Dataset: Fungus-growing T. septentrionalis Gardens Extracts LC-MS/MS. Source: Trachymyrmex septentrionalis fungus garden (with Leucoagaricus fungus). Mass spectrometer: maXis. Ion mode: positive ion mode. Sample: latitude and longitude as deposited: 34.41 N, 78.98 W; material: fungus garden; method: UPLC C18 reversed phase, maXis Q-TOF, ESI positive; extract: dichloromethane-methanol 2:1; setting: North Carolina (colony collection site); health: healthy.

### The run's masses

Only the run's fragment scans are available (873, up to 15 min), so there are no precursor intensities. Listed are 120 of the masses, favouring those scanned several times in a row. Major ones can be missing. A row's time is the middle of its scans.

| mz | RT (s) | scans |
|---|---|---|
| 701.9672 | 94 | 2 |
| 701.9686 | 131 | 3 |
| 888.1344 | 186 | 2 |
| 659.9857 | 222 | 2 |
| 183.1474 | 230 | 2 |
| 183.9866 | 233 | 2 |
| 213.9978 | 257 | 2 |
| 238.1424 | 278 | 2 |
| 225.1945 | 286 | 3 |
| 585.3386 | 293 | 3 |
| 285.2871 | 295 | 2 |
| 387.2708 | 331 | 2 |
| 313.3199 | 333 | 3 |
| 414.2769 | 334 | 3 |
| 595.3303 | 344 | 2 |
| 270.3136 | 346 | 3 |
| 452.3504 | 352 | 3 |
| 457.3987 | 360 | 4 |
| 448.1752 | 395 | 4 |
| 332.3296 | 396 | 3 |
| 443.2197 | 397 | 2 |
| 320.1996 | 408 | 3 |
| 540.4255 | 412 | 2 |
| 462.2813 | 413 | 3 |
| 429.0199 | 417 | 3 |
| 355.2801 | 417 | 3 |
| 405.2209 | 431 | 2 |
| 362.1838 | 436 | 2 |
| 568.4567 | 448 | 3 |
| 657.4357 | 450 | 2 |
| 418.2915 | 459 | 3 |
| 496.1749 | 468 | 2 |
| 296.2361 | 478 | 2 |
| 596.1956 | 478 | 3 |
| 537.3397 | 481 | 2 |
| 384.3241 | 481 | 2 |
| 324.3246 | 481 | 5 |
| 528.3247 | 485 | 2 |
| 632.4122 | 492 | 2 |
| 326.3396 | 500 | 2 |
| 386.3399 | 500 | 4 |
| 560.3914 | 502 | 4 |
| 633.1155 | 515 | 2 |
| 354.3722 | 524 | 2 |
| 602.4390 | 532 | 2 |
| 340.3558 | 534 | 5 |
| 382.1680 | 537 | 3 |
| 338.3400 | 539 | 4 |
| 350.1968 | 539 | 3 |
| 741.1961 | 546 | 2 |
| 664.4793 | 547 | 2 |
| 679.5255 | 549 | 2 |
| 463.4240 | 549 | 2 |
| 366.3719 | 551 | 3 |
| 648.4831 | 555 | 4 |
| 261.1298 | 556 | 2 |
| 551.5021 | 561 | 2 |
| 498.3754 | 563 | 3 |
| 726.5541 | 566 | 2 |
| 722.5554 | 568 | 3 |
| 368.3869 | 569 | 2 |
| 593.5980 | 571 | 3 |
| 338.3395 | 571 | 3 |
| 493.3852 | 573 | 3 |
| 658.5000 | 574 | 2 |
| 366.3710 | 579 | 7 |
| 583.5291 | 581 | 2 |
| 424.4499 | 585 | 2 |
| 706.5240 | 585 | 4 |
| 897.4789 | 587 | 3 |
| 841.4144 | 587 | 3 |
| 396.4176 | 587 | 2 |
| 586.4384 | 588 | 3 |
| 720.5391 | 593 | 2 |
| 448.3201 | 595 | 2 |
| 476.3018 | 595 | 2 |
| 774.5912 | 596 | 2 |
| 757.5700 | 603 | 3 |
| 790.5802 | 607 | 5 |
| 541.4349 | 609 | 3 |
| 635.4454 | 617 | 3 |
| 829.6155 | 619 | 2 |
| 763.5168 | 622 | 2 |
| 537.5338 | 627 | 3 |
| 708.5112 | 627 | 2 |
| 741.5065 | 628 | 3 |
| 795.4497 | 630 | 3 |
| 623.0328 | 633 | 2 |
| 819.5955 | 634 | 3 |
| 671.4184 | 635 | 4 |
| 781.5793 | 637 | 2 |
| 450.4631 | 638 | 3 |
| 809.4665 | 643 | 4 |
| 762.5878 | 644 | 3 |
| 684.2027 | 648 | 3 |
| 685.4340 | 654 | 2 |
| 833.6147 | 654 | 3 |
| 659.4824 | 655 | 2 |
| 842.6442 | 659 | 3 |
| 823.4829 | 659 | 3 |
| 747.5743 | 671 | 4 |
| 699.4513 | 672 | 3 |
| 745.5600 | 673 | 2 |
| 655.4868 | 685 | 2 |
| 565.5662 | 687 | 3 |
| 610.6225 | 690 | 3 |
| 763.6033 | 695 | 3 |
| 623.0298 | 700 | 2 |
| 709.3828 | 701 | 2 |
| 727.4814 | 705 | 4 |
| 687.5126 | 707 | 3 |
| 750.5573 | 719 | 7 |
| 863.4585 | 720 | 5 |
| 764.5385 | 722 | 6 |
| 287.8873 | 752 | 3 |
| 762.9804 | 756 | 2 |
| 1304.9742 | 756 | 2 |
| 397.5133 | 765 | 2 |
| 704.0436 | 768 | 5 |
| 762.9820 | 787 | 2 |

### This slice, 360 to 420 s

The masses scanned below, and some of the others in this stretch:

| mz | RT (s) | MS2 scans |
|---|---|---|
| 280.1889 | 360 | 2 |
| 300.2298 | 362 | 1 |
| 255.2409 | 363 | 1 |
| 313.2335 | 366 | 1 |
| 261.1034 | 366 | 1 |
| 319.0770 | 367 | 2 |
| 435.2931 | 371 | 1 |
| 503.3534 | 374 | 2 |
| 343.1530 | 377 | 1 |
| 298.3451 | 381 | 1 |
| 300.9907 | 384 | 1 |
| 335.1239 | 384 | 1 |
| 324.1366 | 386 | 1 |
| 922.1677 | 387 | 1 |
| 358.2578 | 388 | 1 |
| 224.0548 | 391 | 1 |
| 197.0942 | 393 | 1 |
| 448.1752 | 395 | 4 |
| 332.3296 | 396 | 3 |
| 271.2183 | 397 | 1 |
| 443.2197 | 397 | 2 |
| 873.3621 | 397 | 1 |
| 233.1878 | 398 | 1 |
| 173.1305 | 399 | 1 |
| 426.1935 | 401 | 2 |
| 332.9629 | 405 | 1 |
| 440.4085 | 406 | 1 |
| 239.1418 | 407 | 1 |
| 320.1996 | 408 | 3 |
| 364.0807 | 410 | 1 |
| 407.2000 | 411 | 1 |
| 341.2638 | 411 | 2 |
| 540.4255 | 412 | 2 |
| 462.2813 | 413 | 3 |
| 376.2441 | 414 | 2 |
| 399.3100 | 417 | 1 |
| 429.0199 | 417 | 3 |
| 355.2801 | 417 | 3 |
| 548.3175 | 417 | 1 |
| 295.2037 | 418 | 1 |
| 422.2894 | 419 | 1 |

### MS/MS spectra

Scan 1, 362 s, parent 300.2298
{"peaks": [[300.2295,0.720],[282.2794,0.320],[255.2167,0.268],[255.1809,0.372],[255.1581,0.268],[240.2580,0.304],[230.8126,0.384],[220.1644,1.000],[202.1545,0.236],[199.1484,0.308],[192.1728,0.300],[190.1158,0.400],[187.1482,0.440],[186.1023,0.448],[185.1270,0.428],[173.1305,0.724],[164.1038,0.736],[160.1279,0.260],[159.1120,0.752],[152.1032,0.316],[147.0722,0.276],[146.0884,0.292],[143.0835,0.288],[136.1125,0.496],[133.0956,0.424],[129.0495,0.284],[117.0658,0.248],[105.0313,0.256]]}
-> Low-mass fragments fit 136.1125 C9H14N+.

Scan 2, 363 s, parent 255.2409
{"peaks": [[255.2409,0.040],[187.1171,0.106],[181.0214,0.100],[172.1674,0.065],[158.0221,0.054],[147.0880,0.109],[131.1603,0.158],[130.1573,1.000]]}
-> Tentative composition C15H31N2O+. This scan alone may not settle the call. Some main peaks are unassigned, so the spectrum may be mixed.

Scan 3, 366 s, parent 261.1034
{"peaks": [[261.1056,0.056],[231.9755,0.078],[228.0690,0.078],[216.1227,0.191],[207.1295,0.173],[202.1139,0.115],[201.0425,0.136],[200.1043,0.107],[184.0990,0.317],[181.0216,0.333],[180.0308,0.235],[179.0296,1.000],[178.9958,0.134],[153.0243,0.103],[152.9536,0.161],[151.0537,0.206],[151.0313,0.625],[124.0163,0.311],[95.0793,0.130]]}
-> Tentative composition C14H17N2OS+. This scan alone may not settle the call. Some main peaks are unassigned, so the spectrum may be mixed.

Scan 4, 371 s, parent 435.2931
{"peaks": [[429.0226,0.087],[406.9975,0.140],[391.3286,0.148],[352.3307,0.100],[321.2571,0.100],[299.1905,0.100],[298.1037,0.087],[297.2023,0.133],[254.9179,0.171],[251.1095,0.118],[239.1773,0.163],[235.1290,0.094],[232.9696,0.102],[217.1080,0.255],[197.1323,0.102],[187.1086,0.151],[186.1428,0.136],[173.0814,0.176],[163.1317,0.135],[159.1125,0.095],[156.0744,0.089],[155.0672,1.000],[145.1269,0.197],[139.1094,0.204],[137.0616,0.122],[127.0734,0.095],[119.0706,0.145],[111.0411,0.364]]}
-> Low-mass fragments fit 163.1317 C8H19O3+, 119.0706 C5H11O3+.

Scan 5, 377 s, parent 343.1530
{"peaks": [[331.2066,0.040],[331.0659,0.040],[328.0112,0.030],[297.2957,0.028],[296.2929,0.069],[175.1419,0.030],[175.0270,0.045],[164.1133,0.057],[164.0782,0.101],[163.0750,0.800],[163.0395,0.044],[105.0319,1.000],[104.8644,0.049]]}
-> The ion is C20H23O5+. This scan alone may not settle the call. Some main peaks are unassigned, so the spectrum may be mixed.

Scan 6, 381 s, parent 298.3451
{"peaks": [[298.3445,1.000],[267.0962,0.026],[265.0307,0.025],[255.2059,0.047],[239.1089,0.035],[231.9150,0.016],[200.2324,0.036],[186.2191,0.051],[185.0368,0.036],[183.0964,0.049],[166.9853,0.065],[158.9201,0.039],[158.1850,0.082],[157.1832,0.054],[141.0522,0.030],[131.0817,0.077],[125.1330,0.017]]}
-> The ion is C20H44N+. This scan alone may not settle the call.

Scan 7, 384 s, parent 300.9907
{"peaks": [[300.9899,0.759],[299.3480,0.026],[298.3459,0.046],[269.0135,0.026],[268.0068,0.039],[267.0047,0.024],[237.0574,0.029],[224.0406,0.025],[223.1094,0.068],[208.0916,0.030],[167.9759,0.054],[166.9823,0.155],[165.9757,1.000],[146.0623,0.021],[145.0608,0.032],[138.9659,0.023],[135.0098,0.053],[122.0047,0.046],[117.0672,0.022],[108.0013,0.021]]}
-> Tentative composition C14H9N2S3+. This scan alone may not settle the call.

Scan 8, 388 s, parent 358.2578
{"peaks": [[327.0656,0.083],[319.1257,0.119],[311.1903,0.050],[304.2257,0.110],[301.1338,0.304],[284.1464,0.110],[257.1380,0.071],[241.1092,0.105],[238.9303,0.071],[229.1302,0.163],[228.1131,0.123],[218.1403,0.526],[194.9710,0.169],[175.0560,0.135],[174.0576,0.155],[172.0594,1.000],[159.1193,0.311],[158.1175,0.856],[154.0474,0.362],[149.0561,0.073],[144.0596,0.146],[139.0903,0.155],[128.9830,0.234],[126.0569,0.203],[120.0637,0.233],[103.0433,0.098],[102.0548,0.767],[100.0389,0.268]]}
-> Tentative composition C19H36NO5+. (p = 0.87)

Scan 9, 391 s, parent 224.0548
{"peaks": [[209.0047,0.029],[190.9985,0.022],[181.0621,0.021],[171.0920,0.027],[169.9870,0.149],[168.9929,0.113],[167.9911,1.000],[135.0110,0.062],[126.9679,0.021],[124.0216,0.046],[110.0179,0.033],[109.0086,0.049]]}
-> The ion is C11H14NS2+. This scan alone may not settle the call. Some main peaks are unassigned, so the spectrum may be mixed.

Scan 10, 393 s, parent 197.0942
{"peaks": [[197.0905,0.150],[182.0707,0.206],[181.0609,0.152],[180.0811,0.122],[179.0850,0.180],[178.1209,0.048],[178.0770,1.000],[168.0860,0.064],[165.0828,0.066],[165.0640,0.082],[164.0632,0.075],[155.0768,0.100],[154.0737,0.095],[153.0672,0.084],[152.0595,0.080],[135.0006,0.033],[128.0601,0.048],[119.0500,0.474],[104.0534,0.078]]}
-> Tentative composition C14H13O+. This scan alone may not settle the call. (p = 0.68)

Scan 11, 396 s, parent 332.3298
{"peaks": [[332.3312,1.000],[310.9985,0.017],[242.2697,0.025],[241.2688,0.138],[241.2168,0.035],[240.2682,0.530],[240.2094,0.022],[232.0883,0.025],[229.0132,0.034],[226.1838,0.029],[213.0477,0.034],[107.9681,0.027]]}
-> [M]+ of C23H42N; probably Benzyl-dimethyl-tetradecylammonium, CCCCCCCCCCCCCC[N+](C)(C)Cc1ccccc1 or a near isomer. (p = 0.87). Likely class: Benzene and substituted derivatives. This scan alone may not settle the call.
Candidates for C23H42N [M]+, with the chance of each:
- Benzyl-dimethyl-tetradecylammonium, CCCCCCCCCCCCCC[N+](C)(C)Cc1ccccc1 (35%)
- other (65%)

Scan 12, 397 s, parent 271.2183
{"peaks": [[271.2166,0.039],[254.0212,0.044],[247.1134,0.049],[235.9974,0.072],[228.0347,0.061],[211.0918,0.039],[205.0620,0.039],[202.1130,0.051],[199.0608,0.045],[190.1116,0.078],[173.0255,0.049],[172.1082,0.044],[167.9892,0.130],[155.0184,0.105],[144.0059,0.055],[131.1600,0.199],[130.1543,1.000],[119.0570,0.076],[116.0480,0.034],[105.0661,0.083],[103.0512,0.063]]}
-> Tentative composition C15H31N2S+. This scan alone may not settle the call. Some main peaks are unassigned, so the spectrum may be mixed.

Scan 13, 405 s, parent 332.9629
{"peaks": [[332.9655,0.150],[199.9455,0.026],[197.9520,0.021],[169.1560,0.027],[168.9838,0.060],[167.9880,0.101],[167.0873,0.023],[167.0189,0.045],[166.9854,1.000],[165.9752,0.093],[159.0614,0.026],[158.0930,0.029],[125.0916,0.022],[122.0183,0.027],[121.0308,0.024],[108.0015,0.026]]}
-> Possibly a dimer of the ion at 166.9854. Tentative formulas, best first: C10H6FN2O6S2+, score 0.67. The first would be C10H5FN2O6S2 as [M+H]+.

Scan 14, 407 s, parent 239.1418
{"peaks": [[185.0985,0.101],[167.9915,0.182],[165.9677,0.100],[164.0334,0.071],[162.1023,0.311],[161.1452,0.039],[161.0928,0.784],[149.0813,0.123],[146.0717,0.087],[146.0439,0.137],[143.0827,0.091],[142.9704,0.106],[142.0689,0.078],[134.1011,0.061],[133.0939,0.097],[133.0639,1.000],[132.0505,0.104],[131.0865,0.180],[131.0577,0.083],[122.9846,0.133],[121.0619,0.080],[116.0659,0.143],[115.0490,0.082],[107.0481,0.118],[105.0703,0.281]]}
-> Tentative composition C17H19O+. Some main peaks are unassigned, so the spectrum may be mixed.

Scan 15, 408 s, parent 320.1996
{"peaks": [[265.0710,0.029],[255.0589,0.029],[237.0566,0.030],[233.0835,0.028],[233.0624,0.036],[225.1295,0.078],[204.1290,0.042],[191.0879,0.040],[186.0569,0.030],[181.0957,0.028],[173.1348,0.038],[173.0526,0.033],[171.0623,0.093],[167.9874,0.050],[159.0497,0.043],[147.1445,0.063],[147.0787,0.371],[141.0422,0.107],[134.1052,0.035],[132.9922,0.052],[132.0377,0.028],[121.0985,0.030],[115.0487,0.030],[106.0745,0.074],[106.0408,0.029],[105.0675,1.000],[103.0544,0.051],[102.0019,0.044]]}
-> The ion is C22H26NO+. This scan alone may not settle the call. Some main peaks are unassigned, so the spectrum may be mixed.

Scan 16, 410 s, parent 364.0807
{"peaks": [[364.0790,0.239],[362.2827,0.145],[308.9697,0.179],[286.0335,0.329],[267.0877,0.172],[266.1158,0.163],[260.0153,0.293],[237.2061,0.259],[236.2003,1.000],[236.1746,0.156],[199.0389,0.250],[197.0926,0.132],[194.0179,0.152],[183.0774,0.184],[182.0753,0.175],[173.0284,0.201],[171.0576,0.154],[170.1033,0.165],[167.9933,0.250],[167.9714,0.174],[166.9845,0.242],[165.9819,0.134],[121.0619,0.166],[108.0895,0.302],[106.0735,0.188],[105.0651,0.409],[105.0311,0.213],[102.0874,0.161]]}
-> Precursor loses C6H6 to 286.0335. Low-mass fragments fit 105.0651 C3H9N2O2+.

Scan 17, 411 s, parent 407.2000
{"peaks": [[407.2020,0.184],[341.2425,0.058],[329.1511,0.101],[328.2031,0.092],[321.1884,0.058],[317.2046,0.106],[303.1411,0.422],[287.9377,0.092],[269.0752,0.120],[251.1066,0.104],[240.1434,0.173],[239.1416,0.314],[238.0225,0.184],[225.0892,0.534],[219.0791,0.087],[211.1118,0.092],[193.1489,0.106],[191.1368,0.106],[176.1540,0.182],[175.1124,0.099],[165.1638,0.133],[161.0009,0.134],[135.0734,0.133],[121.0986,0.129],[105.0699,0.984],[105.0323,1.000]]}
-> The ion is C29H27O2+. This scan alone may not settle the call.

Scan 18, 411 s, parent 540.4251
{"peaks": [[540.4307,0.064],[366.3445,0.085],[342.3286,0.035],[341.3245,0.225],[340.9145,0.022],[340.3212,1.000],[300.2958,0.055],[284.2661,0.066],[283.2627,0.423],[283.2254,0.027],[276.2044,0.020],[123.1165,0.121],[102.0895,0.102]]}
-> Likely formula C31H57NO6 ([M+H]+, ion C31H58NO6+). (p = 0.79).
Candidates for C31H57NO6 [M+H]+, with the chance of each:
- CCCCCCCCCCCCCCCC(=O)OCCN1C(C)(C)CC(OC(=O)CCC(=O)O)CC1(C)C (in silico) (23%)
- other (77%)

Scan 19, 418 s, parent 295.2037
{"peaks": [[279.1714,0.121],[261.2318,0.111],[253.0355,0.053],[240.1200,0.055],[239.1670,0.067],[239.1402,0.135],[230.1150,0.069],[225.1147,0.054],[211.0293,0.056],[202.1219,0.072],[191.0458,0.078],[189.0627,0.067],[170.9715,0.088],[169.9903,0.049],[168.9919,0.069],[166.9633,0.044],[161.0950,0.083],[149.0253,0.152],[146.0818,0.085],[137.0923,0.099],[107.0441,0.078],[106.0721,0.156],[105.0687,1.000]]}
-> Precursor loses C4H8 to 239.1402. Low-mass fragments fit 146.0818 C6H12NO3+.

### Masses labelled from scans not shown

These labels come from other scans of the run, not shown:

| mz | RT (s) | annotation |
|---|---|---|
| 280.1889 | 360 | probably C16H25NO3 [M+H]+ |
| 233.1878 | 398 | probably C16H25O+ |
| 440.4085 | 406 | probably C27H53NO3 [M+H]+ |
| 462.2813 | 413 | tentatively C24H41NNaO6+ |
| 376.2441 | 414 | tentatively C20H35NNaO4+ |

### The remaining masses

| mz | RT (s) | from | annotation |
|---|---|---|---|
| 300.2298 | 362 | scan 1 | no label |
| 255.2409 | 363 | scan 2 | tentatively C15H31N2O+ (the spectrum may be mixed) |
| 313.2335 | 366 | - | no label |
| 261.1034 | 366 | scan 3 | tentatively C14H17N2OS+ (the spectrum may be mixed) |
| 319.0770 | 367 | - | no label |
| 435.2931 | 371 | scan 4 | no label |
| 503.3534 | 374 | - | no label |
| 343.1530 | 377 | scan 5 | probably C20H23O5+ (the spectrum may be mixed) |
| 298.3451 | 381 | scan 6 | probably C20H44N+ |
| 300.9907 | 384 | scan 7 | tentatively C14H9N2S3+ |
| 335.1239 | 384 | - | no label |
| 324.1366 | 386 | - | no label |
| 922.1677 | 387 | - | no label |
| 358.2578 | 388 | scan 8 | tentatively C19H36NO5+ |
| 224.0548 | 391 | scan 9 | probably C11H14NS2+ (the spectrum may be mixed) |
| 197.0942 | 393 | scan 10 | tentatively C14H13O+ |
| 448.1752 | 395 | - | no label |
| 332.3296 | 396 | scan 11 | likely Benzyl-dimethyl-tetradecylammonium or an isomer, C23H42N [M]+, usually a lab contaminant |
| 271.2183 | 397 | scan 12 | tentatively C15H31N2S+ (the spectrum may be mixed) |
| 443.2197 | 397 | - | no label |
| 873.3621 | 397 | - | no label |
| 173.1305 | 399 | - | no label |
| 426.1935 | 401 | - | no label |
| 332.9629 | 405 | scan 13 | no label |
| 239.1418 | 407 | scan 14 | tentatively C17H19O+ (the spectrum may be mixed) |
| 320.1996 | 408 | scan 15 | probably C22H26NO+ (the spectrum may be mixed) |
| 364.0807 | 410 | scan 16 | no label |
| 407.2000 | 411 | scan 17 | probably C29H27O2+ |
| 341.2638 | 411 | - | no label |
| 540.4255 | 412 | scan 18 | probably C31H57NO6 [M+H]+ |
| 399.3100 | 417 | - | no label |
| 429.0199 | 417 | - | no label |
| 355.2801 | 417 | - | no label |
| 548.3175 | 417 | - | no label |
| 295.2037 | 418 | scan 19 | no label |
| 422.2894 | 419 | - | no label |